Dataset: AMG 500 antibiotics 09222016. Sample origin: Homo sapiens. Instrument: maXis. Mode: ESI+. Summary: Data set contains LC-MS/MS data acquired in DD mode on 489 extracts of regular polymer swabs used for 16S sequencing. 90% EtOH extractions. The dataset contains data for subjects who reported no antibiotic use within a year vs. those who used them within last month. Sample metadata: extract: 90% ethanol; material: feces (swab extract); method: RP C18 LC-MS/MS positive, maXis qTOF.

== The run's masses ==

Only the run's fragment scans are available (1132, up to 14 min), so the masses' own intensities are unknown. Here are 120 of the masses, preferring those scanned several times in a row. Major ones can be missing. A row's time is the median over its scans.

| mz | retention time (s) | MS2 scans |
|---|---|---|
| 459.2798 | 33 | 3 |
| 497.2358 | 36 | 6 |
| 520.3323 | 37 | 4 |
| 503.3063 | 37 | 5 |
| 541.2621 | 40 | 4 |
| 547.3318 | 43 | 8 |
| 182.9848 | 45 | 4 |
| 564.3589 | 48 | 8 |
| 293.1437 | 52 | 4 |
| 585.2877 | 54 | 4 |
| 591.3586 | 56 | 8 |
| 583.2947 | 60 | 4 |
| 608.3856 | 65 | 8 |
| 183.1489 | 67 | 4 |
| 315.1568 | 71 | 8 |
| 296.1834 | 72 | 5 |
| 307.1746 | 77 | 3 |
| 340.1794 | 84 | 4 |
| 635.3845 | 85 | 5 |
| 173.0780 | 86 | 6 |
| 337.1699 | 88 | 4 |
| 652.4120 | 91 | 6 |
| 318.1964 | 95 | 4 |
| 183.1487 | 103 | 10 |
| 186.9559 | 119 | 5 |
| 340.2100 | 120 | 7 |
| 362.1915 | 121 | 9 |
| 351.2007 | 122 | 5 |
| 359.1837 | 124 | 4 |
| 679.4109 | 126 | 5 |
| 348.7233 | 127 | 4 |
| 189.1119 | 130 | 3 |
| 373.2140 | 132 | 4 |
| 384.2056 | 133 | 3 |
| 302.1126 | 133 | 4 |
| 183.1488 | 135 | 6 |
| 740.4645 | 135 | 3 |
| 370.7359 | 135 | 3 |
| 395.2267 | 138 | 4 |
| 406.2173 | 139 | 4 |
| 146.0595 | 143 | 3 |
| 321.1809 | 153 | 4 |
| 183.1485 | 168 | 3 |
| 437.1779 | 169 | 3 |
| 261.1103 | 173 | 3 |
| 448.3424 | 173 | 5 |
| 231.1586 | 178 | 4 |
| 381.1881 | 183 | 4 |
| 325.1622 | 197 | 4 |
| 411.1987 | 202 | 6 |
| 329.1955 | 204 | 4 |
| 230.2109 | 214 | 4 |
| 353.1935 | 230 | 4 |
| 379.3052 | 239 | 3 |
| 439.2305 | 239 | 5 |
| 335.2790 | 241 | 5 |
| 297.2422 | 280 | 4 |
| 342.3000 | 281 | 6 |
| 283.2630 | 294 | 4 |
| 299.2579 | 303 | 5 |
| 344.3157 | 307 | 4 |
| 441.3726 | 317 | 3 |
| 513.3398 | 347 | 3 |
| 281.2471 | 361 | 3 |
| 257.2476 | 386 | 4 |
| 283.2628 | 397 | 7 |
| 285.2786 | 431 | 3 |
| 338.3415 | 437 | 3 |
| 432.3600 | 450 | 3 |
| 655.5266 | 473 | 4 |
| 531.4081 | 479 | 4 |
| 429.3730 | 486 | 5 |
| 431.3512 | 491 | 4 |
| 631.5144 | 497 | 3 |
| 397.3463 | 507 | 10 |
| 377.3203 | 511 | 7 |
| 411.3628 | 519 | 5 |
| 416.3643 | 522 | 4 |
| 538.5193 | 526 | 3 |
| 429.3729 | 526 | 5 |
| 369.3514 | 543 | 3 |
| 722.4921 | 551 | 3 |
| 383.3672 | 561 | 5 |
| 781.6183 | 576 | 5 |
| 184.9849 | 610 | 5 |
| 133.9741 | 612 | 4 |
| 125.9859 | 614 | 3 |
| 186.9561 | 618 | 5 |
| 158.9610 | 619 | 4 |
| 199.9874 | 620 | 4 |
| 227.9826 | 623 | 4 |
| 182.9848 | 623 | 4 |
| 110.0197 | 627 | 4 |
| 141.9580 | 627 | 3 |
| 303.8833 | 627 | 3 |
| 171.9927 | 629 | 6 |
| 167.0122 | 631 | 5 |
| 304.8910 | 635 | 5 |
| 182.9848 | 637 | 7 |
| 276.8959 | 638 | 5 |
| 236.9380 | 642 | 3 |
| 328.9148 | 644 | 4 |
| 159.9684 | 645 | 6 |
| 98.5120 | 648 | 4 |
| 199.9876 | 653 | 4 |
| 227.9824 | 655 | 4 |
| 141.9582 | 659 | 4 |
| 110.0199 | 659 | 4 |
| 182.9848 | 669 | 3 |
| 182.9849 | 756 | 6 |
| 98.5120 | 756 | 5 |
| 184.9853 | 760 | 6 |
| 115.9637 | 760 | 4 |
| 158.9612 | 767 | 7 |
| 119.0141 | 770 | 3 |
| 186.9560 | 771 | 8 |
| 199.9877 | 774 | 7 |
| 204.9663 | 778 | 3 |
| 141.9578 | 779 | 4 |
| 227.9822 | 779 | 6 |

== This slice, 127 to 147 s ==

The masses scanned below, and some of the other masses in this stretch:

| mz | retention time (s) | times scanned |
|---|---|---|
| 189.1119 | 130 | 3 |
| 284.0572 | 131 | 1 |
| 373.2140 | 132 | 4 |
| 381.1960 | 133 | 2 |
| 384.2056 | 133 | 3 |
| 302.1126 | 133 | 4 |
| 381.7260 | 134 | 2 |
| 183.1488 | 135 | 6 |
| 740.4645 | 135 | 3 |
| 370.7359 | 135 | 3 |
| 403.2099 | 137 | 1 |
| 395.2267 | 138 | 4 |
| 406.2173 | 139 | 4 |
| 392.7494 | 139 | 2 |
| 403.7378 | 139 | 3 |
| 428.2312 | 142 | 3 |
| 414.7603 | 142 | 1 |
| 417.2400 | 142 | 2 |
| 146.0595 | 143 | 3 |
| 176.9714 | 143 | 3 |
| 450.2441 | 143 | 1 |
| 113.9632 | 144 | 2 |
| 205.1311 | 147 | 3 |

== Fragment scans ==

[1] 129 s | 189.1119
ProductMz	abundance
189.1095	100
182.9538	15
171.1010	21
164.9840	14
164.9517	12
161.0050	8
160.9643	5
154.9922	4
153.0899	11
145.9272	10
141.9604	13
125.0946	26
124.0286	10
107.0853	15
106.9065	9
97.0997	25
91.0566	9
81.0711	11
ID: Neutral losses: H2O to 171.1010, 2 H2O to 153.0899, CH2O2 + H2O to 125.0946. By mass alone: 171.1010 C9H15O3+.

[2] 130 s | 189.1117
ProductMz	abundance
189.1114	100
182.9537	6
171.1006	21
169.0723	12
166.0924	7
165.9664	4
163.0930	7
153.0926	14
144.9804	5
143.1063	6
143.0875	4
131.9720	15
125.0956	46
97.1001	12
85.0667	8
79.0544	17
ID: C9H17O4+; most likely C9H16O4 as [M+H]+. No structure assigned.
Fragment ions: 79.0544 C6H7+ | 97.1001 C7H13+ | 125.0956 C8H13O+ | 143.1063 C8H15O2+ | 171.1006 C9H15O3+ | 189.1114 C9H17O4+ (precursor)
Chance of each structure for C9H16O4 [M+H]+: Azelaic acid, O=C(O)CCCCCCCC(=O)O (22%) | something else (78%)

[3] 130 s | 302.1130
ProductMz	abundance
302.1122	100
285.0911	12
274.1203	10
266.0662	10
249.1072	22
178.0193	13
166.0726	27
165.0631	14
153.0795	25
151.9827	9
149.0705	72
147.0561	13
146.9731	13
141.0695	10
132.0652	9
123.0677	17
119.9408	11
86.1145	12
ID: Ion formula probably C15H16N3O4+.

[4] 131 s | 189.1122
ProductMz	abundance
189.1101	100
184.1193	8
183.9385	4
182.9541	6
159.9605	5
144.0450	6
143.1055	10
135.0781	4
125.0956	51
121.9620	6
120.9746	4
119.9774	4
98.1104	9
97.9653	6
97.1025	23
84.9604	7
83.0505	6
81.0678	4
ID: C9H17O4+; most likely C9H16O4 as [M+H]+. No structure assigned.

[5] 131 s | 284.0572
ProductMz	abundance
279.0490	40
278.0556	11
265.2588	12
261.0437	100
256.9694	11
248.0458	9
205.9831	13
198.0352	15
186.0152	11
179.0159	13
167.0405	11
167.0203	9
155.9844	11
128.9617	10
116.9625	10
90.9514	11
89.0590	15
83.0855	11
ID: By mass alone: 89.0590 C4H9O2+, 83.0855 C6H11+.

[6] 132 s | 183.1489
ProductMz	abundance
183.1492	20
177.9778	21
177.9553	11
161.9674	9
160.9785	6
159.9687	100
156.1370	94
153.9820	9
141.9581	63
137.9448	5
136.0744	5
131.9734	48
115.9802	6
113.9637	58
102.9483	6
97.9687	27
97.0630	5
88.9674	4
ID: Ion formula C10H19N2O+; adduct and structure open. This scan alone may not settle the call. Much of the strong signal is not assigned to this ion.

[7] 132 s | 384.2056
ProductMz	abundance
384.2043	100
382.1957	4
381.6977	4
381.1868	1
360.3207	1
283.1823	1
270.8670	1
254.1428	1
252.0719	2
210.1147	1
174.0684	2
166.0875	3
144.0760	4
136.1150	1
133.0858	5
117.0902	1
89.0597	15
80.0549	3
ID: By mass alone: 144.0760 C5H10N3O2+, 133.0858 C6H13O3+, 89.0597 C4H9O2+. Commonly read as 133.0858 (polyethylene glycol unit), 89.0597 (polyethylene glycol unit), though other structures fit.

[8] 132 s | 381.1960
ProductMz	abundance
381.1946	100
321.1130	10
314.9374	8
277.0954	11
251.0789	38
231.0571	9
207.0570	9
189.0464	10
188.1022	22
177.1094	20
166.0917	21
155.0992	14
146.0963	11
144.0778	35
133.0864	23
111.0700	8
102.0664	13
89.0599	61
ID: By mass alone: 146.0963 C10H12N+, 89.0599 C4H9O2+. Commonly read as 89.0599 (polyethylene glycol unit), though other structures fit.

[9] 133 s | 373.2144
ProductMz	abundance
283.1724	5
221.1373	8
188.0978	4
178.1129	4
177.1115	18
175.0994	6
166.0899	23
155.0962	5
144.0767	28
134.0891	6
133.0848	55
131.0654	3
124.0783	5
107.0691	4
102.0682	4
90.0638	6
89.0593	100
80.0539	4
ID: Likely magnesium adduct ion: MgC11H33N4O8+.

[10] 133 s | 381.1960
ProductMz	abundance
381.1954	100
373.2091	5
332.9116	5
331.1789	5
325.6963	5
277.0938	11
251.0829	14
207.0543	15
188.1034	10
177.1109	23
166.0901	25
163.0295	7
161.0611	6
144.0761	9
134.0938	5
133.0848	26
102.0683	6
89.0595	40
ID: By mass alone: 144.0761 C5H10N3O2+, 89.0595 C4H9O2+. Commonly read as 89.0595 (polyethylene glycol unit), though other structures fit.

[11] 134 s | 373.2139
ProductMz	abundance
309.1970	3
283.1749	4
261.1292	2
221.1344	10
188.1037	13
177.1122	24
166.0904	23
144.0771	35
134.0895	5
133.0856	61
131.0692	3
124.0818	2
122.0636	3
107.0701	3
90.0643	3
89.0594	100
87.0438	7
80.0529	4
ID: Likely magnesium adduct ion: MgC11H33N4O8+.

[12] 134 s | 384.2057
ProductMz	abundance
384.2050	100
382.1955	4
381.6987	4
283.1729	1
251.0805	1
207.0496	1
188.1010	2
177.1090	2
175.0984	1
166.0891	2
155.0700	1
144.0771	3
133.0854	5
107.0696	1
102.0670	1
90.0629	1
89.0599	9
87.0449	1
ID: By mass alone: 155.0700 C8H11O3+, 133.0854 C6H13O3+, 107.0696 C4H11O3+, 89.0599 C4H9O2+. Commonly read as 133.0854 (polyethylene glycol unit), 89.0599 (polyethylene glycol unit), though other structures fit.

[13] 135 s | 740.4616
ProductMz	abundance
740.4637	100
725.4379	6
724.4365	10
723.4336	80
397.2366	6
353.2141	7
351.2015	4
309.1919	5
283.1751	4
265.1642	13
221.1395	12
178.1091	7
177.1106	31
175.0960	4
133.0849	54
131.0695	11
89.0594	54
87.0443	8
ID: [M+NH4]+ of C32H66O17; best candidate, uncertain: HO-PEG16-OH, OCCOCCOCCOCCOCCOCCOCCOCCOCCOCCOCCOCCOCCOCCOCCOCCO.
Fragment ions: 87.0443 C4H7O2+ | 89.0594 C4H9O2+ | 131.0695 C6H11O3+ | 133.0849 C6H13O3+ | 175.0960 C8H15O4+ | 221.1395 C13H19NO2+• | 265.1642 C12H25O6+ | 283.1751 C12H27O7+ | 351.2015 C16H31O8+ | 397.2366 C25H33O4+ | 723.4336 C32H67O17+ | 740.4637 C32H70NO17+ (precursor)
Chance of each structure for C32H66O17 [M+NH4]+: HO-PEG16-OH, OCCOCCOCCOCCOCCOCCOCCOCCOCCOCCOCCOCCOCCOCCOCCOCCO (67%) | something else (33%)

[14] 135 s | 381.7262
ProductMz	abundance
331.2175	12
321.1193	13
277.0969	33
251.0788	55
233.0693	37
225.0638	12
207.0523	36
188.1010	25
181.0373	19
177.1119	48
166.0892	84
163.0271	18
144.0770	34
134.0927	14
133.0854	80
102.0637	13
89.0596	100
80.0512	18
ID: By mass alone: 133.0854 C6H13O3+, 89.0596 C4H9O2+. Commonly read as 133.0854 (polyethylene glycol unit), 89.0596 (polyethylene glycol unit), though other structures fit.

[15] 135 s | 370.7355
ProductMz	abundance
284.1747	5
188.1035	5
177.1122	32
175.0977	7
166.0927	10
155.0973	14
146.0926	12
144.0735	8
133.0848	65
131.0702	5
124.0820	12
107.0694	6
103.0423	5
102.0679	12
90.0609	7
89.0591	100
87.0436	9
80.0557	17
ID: By mass alone: 107.0694 C4H11O3+, 89.0591 C4H9O2+, 87.0436 C4H7O2+. Commonly read as 89.0591 (polyethylene glycol unit), though other structures fit.

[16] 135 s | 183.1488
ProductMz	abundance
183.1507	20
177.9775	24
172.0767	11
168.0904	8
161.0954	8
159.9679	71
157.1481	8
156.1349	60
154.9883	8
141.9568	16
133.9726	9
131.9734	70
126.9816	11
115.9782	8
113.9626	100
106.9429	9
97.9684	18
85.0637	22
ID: Ion formula C10H19N2O+; adduct and structure open. This scan alone may not settle the call. Much of the strong signal is not assigned to this ion.

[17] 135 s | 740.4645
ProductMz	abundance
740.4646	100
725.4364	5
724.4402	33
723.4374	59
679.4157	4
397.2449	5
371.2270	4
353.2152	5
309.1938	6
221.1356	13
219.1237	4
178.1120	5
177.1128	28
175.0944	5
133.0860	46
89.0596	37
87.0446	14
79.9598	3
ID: [M+NH4]+ of C32H66O17; best candidate, uncertain: HO-PEG16-OH, OCCOCCOCCOCCOCCOCCOCCOCCOCCOCCOCCOCCOCCOCCOCCOCCO. Likely class: Organooxygen compounds.
Fragment ions: 87.0446 C4H7O2+ | 89.0596 C4H9O2+ | 133.0860 C6H13O3+ | 309.1938 C17H27NO4+• | 353.2152 C16H33O8+ | 371.2270 C16H35O9+ | 723.4374 C32H67O17+ | 740.4646 C32H70NO17+ (precursor)
Chance of each structure for C32H66O17 [M+NH4]+: HO-PEG16-OH, OCCOCCOCCOCCOCCOCCOCCOCCOCCOCCOCCOCCOCCOCCOCCOCCO (67%) | something else (33%)

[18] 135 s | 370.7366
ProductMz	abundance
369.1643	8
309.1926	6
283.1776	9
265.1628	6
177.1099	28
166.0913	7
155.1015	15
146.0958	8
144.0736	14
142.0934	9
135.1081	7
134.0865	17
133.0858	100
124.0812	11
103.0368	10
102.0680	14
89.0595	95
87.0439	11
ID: By mass alone: 146.0958 C10H12N+, 133.0858 C6H13O3+, 89.0595 C4H9O2+, 87.0439 C4H7O2+. Commonly read as 133.0858 (polyethylene glycol unit), 89.0595 (polyethylene glycol unit), though other structures fit.

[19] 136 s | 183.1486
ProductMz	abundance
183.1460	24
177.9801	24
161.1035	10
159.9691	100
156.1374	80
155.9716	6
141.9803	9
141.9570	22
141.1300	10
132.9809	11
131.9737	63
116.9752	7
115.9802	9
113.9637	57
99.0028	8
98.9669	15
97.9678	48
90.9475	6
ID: C10H19N2O+; most likely C10H18N2O as [M+H]+. No structure assigned. Much of the strong signal is not assigned to this ion.

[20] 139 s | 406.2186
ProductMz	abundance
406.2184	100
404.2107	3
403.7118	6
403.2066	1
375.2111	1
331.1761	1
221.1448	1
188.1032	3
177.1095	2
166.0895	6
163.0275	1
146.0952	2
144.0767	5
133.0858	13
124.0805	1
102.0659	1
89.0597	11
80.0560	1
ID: By mass alone: 133.0858 C6H13O3+, 102.0659 C3H8N3O+, 89.0597 C4H9O2+. Commonly read as 133.0858 (polyethylene glycol unit), 89.0597 (polyethylene glycol unit), though other structures fit.

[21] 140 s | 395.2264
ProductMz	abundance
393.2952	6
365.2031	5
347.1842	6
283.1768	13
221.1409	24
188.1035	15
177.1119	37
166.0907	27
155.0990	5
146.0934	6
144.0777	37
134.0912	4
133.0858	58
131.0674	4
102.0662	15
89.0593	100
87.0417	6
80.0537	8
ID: Ion formula probably C18H35O9+. This scan alone may not settle the call.
Fragment ions: 89.0593 C4H9O2+ | 133.0858 C6H13O3+ | 177.1119 C8H17O4+

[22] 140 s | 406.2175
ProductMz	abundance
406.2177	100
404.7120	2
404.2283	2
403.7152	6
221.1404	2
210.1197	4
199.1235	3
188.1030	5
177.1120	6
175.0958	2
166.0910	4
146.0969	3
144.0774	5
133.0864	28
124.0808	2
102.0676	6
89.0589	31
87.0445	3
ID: By mass alone: 89.0589 C4H9O2+, 87.0445 C4H7O2+. Commonly read as 89.0589 (polyethylene glycol unit), though other structures fit.

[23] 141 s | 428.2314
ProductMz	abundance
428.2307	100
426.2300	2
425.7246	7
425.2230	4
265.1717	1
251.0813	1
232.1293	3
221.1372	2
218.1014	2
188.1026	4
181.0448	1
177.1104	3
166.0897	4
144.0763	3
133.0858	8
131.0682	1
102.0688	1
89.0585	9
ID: By mass alone: 144.0763 C5H10N3O2+, 133.0858 C6H13O3+. Commonly read as 133.0858 (polyethylene glycol unit), though other structures fit.

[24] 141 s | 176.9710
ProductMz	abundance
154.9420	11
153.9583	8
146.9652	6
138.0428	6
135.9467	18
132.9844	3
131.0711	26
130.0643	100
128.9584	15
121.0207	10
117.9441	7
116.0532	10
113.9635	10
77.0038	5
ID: Ion formula probably CH7O6P2+. Much of the strong signal is not assigned to this ion.

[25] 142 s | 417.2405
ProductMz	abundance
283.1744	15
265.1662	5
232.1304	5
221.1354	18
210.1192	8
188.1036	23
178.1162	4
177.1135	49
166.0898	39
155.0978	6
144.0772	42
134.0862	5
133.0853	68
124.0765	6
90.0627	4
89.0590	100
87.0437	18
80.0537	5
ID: Likely magnesium adduct ion: MgC13H37N4O9+.

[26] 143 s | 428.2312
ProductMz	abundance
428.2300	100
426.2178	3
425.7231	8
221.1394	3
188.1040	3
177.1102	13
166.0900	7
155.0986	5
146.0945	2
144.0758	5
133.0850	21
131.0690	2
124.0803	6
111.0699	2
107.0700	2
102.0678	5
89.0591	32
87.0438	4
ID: By mass alone: 144.0758 C5H10N3O2+, 107.0700 C4H11O3+, 89.0591 C4H9O2+, 87.0438 C4H7O2+. Commonly read as 89.0591 (polyethylene glycol unit), though other structures fit.

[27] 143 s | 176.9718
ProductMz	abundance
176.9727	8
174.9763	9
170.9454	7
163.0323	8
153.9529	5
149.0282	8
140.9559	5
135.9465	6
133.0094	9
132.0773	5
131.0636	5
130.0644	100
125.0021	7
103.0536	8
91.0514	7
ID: Ion formula probably CH7O6P2+. This scan alone may not settle the call. Much of the strong signal is not assigned to this ion.

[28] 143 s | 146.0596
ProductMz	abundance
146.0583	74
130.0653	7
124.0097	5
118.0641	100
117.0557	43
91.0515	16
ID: Ion formula C9H8NO+; adduct and structure open. This scan alone may not settle the call.
Fragment ions: 118.0641 C8H8N+ | 146.0583 C9H8NO+ (precursor)

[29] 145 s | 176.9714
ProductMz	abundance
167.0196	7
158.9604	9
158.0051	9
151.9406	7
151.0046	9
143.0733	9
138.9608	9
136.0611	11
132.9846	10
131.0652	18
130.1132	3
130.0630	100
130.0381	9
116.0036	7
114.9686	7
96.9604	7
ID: Ion formula probably CH7O6P2+. Much of the strong signal is not assigned to this ion.

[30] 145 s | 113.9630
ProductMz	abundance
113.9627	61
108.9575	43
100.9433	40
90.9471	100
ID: Likely iron adduct ion: FeC2H4NO+. This scan alone may not settle the call.

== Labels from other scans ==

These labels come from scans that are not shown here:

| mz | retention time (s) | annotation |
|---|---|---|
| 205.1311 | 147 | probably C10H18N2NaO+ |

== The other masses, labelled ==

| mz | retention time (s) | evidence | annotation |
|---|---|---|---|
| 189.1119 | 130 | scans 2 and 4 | probably C9H16O4 [M+H]+ |
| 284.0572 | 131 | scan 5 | unlabelled |
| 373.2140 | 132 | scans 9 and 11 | probably a magnesium adduct ion |
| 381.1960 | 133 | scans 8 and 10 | unlabelled |
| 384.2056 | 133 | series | likely a PEG-type polymer or detergent, one of a series with steps of C2H4O |
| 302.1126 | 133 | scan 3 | tentatively C15H16N3O4+ |
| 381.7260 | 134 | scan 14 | unlabelled |
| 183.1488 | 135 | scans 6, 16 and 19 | probably C10H18N2O [M+H]+ (the spectrum may be mixed) |
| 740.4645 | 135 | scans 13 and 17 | tentatively HO-PEG16-OH, C32H66O17 [M+NH4]+, usually a lab contaminant |
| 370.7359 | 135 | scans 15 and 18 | unlabelled |
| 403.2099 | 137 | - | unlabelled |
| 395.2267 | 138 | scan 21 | tentatively C18H35O9+ |
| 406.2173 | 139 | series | likely a PEG-type polymer or detergent, one of a series with steps of C2H4O |
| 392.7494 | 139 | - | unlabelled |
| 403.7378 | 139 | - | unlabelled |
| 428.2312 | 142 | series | likely a PEG-type polymer or detergent, one of a series with steps of C2H4O |
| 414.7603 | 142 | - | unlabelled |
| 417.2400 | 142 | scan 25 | probably a magnesium adduct ion |
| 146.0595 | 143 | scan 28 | probably C9H8NO+ |
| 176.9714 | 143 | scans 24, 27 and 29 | tentatively CH7O6P2+ (the spectrum may be mixed) |
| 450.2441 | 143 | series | likely a PEG-type polymer or detergent, one of a series with steps of C2H4O |
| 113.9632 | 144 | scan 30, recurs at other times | probably an iron adduct ion (perhaps background, or a peak's tail) |